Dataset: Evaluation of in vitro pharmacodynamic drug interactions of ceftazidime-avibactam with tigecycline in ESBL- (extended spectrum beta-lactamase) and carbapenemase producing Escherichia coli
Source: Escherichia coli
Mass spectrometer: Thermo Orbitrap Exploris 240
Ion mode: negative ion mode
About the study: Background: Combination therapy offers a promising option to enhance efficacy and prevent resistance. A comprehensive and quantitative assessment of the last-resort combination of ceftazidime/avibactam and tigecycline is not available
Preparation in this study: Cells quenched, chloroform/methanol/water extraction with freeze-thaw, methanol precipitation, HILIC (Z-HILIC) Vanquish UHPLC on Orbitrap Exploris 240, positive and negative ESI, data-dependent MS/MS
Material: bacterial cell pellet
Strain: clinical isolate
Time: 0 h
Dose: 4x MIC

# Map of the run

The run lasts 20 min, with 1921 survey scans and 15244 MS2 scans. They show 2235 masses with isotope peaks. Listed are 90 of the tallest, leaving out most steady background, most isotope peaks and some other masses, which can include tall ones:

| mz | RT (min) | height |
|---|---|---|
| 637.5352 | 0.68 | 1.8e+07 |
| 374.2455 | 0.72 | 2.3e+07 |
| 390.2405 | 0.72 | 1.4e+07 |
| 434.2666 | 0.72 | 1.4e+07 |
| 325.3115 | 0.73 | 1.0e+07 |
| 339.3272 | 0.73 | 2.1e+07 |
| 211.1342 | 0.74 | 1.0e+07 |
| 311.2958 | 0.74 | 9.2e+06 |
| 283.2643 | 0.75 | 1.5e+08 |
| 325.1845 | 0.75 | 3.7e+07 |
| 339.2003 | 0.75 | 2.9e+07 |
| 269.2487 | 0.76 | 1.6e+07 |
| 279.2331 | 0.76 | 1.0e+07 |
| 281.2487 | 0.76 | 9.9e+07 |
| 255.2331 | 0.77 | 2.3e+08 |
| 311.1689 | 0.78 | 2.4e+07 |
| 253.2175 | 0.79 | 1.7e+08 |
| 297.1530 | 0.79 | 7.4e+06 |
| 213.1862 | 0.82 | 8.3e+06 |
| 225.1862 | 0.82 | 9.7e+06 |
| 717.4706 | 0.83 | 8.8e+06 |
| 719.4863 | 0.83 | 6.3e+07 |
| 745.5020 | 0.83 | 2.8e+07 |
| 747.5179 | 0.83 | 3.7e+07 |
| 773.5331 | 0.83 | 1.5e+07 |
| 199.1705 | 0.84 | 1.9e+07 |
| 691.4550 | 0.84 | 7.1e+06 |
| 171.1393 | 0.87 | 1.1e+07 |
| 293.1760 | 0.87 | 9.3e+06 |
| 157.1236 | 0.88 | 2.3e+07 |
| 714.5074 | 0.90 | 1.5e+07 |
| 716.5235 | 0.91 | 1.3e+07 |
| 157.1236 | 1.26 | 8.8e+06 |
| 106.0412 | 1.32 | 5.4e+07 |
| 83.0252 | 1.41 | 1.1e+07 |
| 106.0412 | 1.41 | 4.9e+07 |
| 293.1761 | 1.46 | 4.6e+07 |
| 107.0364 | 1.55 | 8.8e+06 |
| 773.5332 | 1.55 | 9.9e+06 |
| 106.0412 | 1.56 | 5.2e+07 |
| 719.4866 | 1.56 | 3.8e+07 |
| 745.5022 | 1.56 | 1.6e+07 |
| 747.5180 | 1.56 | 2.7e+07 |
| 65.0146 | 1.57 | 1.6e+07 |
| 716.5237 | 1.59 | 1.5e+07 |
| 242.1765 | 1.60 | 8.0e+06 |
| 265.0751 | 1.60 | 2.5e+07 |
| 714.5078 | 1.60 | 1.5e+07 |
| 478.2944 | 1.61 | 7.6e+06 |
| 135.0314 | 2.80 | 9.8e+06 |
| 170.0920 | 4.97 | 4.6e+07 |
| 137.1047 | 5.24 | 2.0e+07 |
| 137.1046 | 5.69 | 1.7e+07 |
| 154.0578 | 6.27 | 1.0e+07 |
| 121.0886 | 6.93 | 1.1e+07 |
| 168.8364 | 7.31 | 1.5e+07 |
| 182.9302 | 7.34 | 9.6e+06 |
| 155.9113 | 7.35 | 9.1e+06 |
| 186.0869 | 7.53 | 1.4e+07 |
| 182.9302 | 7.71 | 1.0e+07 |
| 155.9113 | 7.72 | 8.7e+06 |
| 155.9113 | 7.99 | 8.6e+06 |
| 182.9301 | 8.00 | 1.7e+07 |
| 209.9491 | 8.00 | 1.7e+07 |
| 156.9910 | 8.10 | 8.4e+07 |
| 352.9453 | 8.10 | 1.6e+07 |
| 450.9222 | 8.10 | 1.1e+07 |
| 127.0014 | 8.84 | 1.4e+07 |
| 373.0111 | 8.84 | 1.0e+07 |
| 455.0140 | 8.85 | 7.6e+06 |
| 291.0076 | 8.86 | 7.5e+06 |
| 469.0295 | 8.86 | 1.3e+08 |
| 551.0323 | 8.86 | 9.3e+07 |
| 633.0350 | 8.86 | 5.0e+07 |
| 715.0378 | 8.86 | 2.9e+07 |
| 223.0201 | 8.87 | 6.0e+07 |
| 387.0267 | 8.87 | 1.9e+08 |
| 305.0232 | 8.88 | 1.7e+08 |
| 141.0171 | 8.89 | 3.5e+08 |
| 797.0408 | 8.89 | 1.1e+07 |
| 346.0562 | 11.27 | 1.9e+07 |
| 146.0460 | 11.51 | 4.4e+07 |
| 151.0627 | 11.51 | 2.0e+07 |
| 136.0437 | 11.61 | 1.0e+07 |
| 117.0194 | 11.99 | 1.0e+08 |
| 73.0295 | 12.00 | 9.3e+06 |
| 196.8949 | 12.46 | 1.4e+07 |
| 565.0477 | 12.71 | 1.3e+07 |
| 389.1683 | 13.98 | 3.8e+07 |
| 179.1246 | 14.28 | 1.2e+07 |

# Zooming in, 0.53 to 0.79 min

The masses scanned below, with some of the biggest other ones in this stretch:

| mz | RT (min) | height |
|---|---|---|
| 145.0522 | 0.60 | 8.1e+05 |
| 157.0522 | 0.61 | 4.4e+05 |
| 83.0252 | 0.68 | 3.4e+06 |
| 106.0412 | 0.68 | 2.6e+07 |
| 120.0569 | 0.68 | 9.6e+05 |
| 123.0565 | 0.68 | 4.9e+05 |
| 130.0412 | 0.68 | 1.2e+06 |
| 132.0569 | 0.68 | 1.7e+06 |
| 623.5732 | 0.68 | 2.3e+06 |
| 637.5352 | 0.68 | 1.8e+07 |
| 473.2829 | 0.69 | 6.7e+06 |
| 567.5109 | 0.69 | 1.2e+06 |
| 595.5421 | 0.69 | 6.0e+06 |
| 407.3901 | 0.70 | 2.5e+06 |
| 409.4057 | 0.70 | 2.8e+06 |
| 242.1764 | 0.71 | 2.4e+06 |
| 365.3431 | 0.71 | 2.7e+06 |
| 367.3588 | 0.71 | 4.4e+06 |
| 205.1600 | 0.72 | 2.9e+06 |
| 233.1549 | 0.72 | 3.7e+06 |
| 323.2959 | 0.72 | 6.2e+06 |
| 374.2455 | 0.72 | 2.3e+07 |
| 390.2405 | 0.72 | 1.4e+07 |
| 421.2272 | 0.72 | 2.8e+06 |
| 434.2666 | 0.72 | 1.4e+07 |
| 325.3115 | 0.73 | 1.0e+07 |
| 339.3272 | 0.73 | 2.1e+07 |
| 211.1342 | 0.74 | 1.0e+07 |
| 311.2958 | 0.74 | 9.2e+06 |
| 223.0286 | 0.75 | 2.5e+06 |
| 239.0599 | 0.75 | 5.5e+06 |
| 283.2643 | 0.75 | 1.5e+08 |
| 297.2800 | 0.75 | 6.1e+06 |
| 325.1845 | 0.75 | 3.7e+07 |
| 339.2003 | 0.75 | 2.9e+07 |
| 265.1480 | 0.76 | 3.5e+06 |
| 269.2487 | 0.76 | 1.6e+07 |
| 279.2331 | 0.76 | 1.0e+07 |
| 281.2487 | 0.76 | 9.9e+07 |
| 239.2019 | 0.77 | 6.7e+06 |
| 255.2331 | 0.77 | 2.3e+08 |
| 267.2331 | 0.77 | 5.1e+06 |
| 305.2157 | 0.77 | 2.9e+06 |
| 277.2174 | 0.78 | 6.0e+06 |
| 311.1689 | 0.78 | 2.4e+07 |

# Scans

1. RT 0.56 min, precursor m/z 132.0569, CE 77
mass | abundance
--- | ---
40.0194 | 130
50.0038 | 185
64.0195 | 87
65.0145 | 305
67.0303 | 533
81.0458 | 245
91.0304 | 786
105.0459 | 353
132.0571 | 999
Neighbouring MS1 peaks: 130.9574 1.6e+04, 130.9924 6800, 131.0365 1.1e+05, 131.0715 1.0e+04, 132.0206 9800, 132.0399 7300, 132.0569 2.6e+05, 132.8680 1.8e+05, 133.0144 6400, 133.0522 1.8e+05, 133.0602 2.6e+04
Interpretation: Composition C7H6N3-; not identified further. (p = 1.00).
Annotated peaks:
- m/z 132.0571 C7H6N3- (precursor)
- m/z 105.0459 C6H5N2- (HCN lost)
- m/z 91.0304 C5H3N2- (C2H3N lost)
- m/z 67.0303 C3H3N2- (C4H3N lost)
- m/z 65.0145 C3HN2- (C4H5N lost)
- m/z 64.0195 C4H2N- (C3H4N2 lost)
- m/z 50.0038 C3N- (C4H6N2 lost)
- m/z 40.0194 C2H2N- (C5H4N2 lost)

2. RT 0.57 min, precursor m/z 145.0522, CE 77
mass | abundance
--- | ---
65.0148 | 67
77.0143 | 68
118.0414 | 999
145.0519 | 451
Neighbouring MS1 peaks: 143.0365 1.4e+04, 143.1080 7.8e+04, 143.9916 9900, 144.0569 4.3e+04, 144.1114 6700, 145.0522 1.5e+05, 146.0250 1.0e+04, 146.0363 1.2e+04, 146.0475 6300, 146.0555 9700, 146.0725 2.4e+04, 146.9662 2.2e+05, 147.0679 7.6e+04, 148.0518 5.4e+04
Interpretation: Ion C7H5N4-, likely [M-H]- of C7H6N4; structure open. (p = 0.99).
Annotated peaks:
- m/z 145.0519 C7H5N4- (precursor)
- m/z 118.0414 C6H4N3- (HCN lost)
- m/z 77.0143 C4HN2- (C3H4N2 lost)
- m/z 65.0148 C3HN2- (C4H4N2 lost)

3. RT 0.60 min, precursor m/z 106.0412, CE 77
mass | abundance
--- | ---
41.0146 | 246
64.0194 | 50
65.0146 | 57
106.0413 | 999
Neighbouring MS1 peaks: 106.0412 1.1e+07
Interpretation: Composition C5H4N3-; not identified further. (p = 1.00).
Annotated peaks:
- m/z 106.0413 C5H4N3- (precursor)
- m/z 65.0146 C3HN2- (C2H3N lost)
- m/z 64.0194 C4H2N- (CH2N2 lost)

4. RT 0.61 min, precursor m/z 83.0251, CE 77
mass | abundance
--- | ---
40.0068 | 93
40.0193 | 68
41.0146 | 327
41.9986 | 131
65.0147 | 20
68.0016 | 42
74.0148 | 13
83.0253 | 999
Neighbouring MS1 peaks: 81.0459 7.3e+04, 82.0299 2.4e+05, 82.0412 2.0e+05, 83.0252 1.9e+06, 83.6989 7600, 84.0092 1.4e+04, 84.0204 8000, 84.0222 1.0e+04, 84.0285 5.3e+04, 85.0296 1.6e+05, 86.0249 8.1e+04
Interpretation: Composition C3H3N2O-; not identified further. (p = 1.00).
Annotated peaks:
- m/z 83.0253 C3H3N2O- (precursor)
- m/z 68.0016 C2N2O-•
- m/z 65.0147 C3HN2- (H2O lost)
- m/z 41.9986 CNO- (C2H3N lost)
- m/z 40.0193 C2H2N- (HNCO lost)

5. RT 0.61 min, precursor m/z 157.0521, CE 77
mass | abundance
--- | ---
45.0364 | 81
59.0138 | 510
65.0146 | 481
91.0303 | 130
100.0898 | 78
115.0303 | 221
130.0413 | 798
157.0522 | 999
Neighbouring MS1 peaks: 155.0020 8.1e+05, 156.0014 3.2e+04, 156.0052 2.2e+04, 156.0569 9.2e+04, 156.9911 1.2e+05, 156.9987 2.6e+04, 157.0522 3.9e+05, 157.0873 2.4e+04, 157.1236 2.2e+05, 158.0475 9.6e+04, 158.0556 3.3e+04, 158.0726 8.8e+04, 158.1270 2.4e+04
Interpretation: Ion C8H5N4-, likely [M-H]- of C8H6N4; structure open. (p = 0.92).
Annotated peaks:
- m/z 157.0522 C8H5N4- (precursor)
- m/z 130.0413 C7H4N3- (HCN lost)
- m/z 91.0303 C5H3N2- (C3H2N2 lost)
- m/z 65.0146 C3HN2- (C5H4N2 lost)
Ranked candidates for C8H6N4 [M-H]-:
- [3-(cyanoamino)phenyl]cyanamide, N#CNc1cccc(NC#N)c1 (0.05)
- [2-(cyanoamino)phenyl]cyanamide, N#CNc1ccccc1NC#N (0.05)
- quinoxaline-2,3-diimine, N=C1N=c2ccccc2=NC1=N (0.05)
- [4-(cyanoamino)phenyl]cyanamide, N#CNc1ccc(NC#N)cc1 (0.04)
- none of these (0.81)

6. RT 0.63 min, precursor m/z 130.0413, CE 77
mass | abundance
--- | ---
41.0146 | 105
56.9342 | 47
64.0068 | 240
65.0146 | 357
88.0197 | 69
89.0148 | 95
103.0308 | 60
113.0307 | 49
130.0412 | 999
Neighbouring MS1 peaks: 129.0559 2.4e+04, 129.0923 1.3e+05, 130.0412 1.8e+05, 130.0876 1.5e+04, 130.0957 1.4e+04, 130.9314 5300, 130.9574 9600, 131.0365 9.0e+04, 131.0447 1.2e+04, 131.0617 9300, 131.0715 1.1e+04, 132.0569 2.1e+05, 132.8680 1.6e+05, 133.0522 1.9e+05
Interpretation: Composition C7H4N3-; not identified further. (p = 1.00).
Annotated peaks:
- m/z 130.0412 C7H4N3- (precursor)
- m/z 65.0146 C3HN2- (C4H3N lost)
- m/z 64.0068 C3N2-•

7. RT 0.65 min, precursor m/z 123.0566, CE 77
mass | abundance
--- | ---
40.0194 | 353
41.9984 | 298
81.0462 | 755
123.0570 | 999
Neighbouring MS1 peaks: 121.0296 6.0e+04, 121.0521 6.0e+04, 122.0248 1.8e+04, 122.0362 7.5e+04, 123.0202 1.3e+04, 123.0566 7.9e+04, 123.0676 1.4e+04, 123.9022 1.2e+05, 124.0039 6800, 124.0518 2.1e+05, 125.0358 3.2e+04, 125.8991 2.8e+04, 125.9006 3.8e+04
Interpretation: Ion C6H7N2O-, likely [M-H]- of C6H8N2O; structure open. (p = 0.99).
Annotated peaks:
- m/z 123.0570 C6H7N2O- (precursor)
- m/z 81.0462 C4H5N2- (C2H2O lost)
- m/z 41.9984 CNO- (C5H7N lost)
- m/z 40.0194 C2H2N- (C4H5NO lost)
Ranked candidates for C6H8N2O [M-H]-:
- N-[(E)-1-cyanoprop-1-en-2-yl]acetamide, CC(=O)NC(C)=CC#N (0.08)
- 2,6-dimethyl-5H-pyrimidin-4-one, CC1=NC(C)=NC(=O)C1 (0.08)
- N-(2H-pyrrol-5-yl)acetamide, CC(=O)NC1=NCC=C1 (0.05)
- none of these (0.79)

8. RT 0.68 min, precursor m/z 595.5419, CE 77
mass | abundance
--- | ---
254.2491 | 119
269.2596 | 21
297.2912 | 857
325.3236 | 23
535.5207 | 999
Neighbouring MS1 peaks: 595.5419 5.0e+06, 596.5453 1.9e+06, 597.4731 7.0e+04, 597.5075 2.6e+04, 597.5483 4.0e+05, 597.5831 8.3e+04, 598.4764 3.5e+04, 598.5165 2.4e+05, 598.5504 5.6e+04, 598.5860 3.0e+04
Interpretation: Composition C36H71N2O4-; not identified further. (p = 1.00). Class: Fatty Acyls.
Annotated peaks:
- m/z 535.5207 C34H67N2O2- (C2H4O2 lost)
- m/z 297.2912 C18H37N2O-
- m/z 254.2491 C16H32NO-

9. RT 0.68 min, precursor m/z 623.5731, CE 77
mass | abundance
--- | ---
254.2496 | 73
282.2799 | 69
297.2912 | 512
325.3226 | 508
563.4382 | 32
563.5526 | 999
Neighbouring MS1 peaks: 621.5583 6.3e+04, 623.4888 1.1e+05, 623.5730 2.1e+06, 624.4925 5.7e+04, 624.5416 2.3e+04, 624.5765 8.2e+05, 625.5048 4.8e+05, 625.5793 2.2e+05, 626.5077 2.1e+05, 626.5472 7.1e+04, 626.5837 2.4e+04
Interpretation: Composition C38H75N2O4-; not identified further. (p = 0.99).
Annotated peaks:
- m/z 563.5526 C36H71N2O2- (C2H4O2 lost)
- m/z 325.3226 C20H41N2O-
- m/z 297.2912 C18H37N2O-
- m/z 282.2799 C18H36NO-
- m/z 254.2496 C16H32NO-

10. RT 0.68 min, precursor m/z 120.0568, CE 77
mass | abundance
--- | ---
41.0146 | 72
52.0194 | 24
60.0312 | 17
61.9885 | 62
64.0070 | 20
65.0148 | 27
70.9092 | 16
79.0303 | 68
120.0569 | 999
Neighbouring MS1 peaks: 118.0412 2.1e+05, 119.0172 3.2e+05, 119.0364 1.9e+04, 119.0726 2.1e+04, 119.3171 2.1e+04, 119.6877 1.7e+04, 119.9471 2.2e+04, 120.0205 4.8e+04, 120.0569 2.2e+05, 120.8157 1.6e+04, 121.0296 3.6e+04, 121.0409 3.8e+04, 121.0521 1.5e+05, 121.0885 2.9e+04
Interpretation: Composition C6H6N3-; not identified further. (p = 0.97).
Annotated peaks:
- m/z 120.0569 C6H6N3- (precursor)
- m/z 79.0303 C4H3N2- (C2H3N lost)
- m/z 65.0148 C3HN2- (C3H5N lost)
- m/z 64.0070 C3N2-•
- m/z 52.0194 C3H2N- (C3H4N2 lost)

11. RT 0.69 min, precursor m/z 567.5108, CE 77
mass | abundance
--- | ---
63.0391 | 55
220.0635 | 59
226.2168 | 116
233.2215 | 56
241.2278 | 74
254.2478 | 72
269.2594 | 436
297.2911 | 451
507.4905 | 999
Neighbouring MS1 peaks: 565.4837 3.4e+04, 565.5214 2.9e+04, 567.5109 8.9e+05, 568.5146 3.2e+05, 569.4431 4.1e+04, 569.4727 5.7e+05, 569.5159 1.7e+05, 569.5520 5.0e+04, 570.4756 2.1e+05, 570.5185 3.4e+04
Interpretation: Ion C34H67N2O4-, likely [M+CH3COO]- of C32H64N2O2; structure open. (p = 0.92). Class: Fatty Acyls.
Annotated peaks:
- m/z 507.4905 C32H63N2O2- (C2H4O2 lost)
- m/z 297.2911 C18H37N2O-
- m/z 269.2594 C16H33N2O-
Ranked candidates for C32H64N2O2 [M+CH3COO]-:
- N-[2-(tetradecanoylamino)ethyl]hexadecanamide, CCCCCCCCCCCCCCCC(=O)NCCNC(=O)CCCCCCCCCCCCC (0.48)
- N-[4-(tetradecanoylamino)butyl]tetradecanamide, CCCCCCCCCCCCCC(=O)NCCCCNC(=O)CCCCCCCCCCCCC (0.03)
- none of these (0.49)

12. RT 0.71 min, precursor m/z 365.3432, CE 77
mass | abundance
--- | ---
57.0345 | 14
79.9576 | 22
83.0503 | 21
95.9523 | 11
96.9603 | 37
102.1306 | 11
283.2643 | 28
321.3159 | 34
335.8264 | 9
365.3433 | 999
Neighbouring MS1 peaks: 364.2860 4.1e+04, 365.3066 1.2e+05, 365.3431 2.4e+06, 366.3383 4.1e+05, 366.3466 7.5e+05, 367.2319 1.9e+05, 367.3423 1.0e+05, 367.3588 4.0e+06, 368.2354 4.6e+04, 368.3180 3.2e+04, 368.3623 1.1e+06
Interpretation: Ion C24H45O2-, likely [M-H]- of C24H46O2; structure open. (p = 0.75).
Annotated peaks:
- m/z 365.3433 C24H45O2- (precursor)
- m/z 321.3159 C22H41O- (C2H4O lost)
- m/z 283.2643 C18H35O2- (C6H10 lost)
- m/z 83.0503 C5H7O-
- m/z 57.0345 C3H5O-

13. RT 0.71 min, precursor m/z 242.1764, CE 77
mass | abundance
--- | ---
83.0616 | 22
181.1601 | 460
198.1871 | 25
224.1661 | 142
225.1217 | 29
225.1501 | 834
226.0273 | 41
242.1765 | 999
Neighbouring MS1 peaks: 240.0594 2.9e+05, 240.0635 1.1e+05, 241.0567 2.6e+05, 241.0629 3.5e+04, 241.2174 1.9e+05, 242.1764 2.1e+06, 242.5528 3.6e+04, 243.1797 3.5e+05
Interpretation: Ion C13H24NO3-, likely [M-H]- of C13H25NO3; structure open. (p = 1.00).
Annotated peaks:
- m/z 242.1765 C13H24NO3- (precursor)
- m/z 225.1501 C13H21O3- (NH3 lost)
- m/z 224.1661 C13H22NO2- (H2O lost)
- m/z 181.1601 C12H21O- (CH3NO2 lost)
Ranked candidates for C13H25NO3 [M-H]-:
- 13-amino-13-oxotridecanoic acid, NC(=O)CCCCCCCCCCCC(=O)O (in silico) (0.17)
- none of these (0.83)

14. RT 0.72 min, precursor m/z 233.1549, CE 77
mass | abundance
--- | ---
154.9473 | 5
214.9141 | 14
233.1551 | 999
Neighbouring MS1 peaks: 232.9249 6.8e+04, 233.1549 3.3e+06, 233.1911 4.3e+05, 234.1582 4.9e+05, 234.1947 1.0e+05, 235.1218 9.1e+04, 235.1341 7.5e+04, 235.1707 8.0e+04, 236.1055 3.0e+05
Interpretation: Tentative composition C15H21O2-. A better scan would help confirm this.

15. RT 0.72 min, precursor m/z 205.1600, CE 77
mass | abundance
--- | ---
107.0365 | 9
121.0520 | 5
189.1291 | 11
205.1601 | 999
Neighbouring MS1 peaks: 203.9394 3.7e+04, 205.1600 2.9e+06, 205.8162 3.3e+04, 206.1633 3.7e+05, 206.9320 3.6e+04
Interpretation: Ion C14H21O-, likely [M-H]- of C14H22O; structure open.

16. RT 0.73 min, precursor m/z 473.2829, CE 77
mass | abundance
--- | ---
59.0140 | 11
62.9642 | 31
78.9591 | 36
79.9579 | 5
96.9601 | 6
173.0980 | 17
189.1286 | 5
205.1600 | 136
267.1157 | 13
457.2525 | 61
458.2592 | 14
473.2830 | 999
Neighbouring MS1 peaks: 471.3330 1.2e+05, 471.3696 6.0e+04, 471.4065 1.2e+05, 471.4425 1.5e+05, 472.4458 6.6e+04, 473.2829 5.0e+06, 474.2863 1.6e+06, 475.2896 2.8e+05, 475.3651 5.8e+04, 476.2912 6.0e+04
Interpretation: Ion C28H42O4P-, likely [M-H]- of C28H43O4P; structure open. (p = 0.96).
Annotated peaks:
- m/z 473.2830 C28H42O4P- (precursor)
- m/z 458.2592 C27H39O4P-•
- m/z 457.2525 C27H38O4P- (CH4 lost)
- m/z 267.1157 C14H20O3P-
- m/z 205.1600 C14H21O-
- m/z 189.1286 C13H17O-
- m/z 173.0980 C12H13O-
- m/z 78.9591 O3P-
Ranked candidates for C28H43O4P [M-H]-:
- bis(2,4-ditert-butylphenyl) hydrogen phosphate, CC(C)(C)c1ccc(OP(=O)(O)Oc2ccc(C(C)(C)C)cc2C(C)(C)C)c(C(C)(C)C)c1 (0.46)
- bis(3,5-ditert-butyl-4-hydroxyphenyl)phosphinic acid, CC(C)(C)c1cc(P(=O)(O)c2cc(C(C)(C)C)c(O)c(C(C)(C)C)c2)cc(C(C)(C)C)c1O (0.09)
- CC(C)(C)CC(C)(C)c1ccc(OP(=O)(O)Oc2ccc(C(C)(C)CC(C)(C)C)cc2)cc1 (0.06)
- bis(3,5-ditert-butylphenyl) hydrogen phosphate, CC(C)(C)c1cc(OP(=O)(O)Oc2cc(C(C)(C)C)cc(C(C)(C)C)c2)cc(C(C)(C)C)c1 (0.03)
- none of these (0.36)

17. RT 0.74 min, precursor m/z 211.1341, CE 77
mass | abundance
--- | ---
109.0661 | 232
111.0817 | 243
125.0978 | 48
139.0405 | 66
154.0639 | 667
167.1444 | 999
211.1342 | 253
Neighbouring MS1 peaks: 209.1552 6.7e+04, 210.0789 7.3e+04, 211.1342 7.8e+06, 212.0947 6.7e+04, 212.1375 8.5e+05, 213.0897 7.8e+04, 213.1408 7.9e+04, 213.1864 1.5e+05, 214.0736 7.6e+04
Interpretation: Ion C12H19O3-, likely [M-H]- of C12H20O3; structure open. (p = 0.99).
Annotated peaks:
- m/z 211.1342 C12H19O3- (precursor)
- m/z 167.1444 C11H19O- (CO2 lost)
- m/z 154.0639 C8H10O3-•
- m/z 139.0405 C7H7O3- (C5H12 lost)
- m/z 125.0978 C8H13O- (C4H6O2 lost)
- m/z 111.0817 C7H11O- (C5H8O2 lost)
- m/z 109.0661 C7H9O- (C5H10O2 lost)
Ranked candidates for C12H20O3 [M-H]-:
- 2-tert-butyl-5,5-dimethyl-4-oxohex-2-enoic acid, CC(C)(C)C(=O)C=C(C(=O)O)C(C)(C)C (0.06)
- 3,3-bis(2-methylpropyl)oxolane-2,5-dione, CC(C)CC1(CC(C)C)CC(=O)OC1=O (0.06)
- 3,5-ditert-butyl-5-hydroxyfuran-2-one, CC(C)(C)C1=CC(O)(C(C)(C)C)OC1=O (0.06)
- 3,4-ditert-butyloxolane-2,5-dione, CC(C)(C)C1C(=O)OC(=O)C1C(C)(C)C (0.03)
- none of these (0.79)

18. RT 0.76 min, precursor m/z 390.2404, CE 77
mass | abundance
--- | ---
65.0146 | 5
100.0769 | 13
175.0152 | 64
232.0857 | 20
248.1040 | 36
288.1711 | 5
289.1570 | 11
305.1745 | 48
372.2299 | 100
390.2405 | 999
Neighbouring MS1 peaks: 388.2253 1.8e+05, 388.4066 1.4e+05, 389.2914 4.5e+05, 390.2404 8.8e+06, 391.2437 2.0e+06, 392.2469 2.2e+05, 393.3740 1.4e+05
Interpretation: Ion C21H32N3O4-, likely [M-H]- of C21H33N3O4; structure open. (p = 0.91).
Annotated peaks:
- m/z 390.2405 C21H32N3O4- (precursor)
- m/z 372.2299 C21H30N3O3- (H2O lost)
- m/z 305.1745 C16H23N3O3-•
- m/z 289.1570 C16H21N2O3- (C5H11NO lost)
- m/z 248.1040 C12H14N3O3- (C9H18O lost)
- m/z 232.0857 C12H12N2O3-•
- m/z 100.0769 C5H10NO-
- m/z 65.0146 C3HN2-
Ranked candidates for C21H33N3O4 [M-H]-:
- CC(C)(C)C(=O)Nc1cc(NC(=O)C(C)(C)C)c(O)c(NC(=O)C(C)(C)C)c1 (in silico) (0.14)
- CC(C)(C)NC(=O)c1cc(NC(=O)C(C)(C)C)c(O)c(NC(=O)C(C)(C)C)c1 (0.06)
- CC(C)(C)NC(=O)c1cc(NC(=O)C(C)(C)C)cc(NC(=O)C(C)(C)C)c1O (0.03)
- none of these (0.77)

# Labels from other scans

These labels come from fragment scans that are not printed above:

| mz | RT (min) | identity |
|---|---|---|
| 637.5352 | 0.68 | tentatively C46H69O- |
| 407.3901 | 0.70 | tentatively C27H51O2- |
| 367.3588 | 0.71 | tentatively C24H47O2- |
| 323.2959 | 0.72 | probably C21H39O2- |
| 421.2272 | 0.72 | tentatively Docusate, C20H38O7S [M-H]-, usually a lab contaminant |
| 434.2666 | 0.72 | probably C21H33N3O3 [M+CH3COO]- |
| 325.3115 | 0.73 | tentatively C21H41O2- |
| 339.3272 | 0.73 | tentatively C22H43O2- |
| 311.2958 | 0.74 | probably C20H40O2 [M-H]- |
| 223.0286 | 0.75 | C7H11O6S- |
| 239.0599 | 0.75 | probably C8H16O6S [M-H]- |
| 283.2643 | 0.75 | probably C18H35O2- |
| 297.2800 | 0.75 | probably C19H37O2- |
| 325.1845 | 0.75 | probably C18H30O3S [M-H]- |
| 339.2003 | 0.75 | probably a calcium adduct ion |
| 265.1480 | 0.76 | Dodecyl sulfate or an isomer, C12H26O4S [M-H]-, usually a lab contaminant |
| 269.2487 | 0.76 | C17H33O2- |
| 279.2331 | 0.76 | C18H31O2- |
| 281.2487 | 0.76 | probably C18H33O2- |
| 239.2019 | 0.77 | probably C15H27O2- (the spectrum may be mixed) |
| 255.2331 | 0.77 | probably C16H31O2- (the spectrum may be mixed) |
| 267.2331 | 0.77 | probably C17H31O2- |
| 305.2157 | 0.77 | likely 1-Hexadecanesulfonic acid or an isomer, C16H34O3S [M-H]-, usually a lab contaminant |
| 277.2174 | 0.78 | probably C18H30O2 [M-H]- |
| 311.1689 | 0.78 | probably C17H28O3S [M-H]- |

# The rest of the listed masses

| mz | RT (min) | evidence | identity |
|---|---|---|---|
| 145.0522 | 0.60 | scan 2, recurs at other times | probably C7H6N4 [M-H]- (perhaps background, or a peak's tail) |
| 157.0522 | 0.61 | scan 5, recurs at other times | probably C8H6N4 [M-H]- (perhaps background, or a peak's tail) |
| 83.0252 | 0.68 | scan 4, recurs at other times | C3H3N2O- (perhaps background, or a peak's tail) |
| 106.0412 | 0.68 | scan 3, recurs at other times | C5H4N3- (perhaps background, or a peak's tail) |
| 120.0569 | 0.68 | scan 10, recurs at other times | C6H6N3- (perhaps background, or a peak's tail) |
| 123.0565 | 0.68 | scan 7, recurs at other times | probably C6H8N2O [M-H]- (perhaps background, or a peak's tail) |
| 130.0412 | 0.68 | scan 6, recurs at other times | C7H4N3- (perhaps background, or a peak's tail) |
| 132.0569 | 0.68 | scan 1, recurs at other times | C7H6N3- (perhaps background, or a peak's tail) |
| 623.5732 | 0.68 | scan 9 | C38H75N2O4- |
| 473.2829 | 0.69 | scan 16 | probably C28H43O4P [M-H]- |
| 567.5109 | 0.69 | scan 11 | probably C32H64N2O2 [M+CH3COO]- |
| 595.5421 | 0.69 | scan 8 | C36H71N2O4- |
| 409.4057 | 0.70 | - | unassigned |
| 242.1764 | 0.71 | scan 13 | probably C13H25NO3 [M-H]- |
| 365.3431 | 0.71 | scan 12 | probably C24H46O2 [M-H]- |
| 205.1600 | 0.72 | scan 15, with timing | C14H21O-, probably an in-source fragment of the molecule that gives 473.2829 (C28H43O4P) |
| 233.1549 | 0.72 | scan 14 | tentatively C15H21O2- |
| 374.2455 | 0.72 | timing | probably [M-H]- of the molecule that gives 434.2666 (C21H33N3O3) |
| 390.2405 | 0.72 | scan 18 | probably C21H33N3O4 [M-H]- |
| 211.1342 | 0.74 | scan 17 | probably C12H20O3 [M-H]- |

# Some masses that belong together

- At 0.69 min, 2 masses probably come from one molecule, C28H43O4P: 473.2829 [M-H]- and 205.1600 fragment.
- At 0.72 min, 2 masses probably come from one molecule, C21H33N3O3: 434.2666 [M+CH3COO]- and 374.2455 [M-H]-.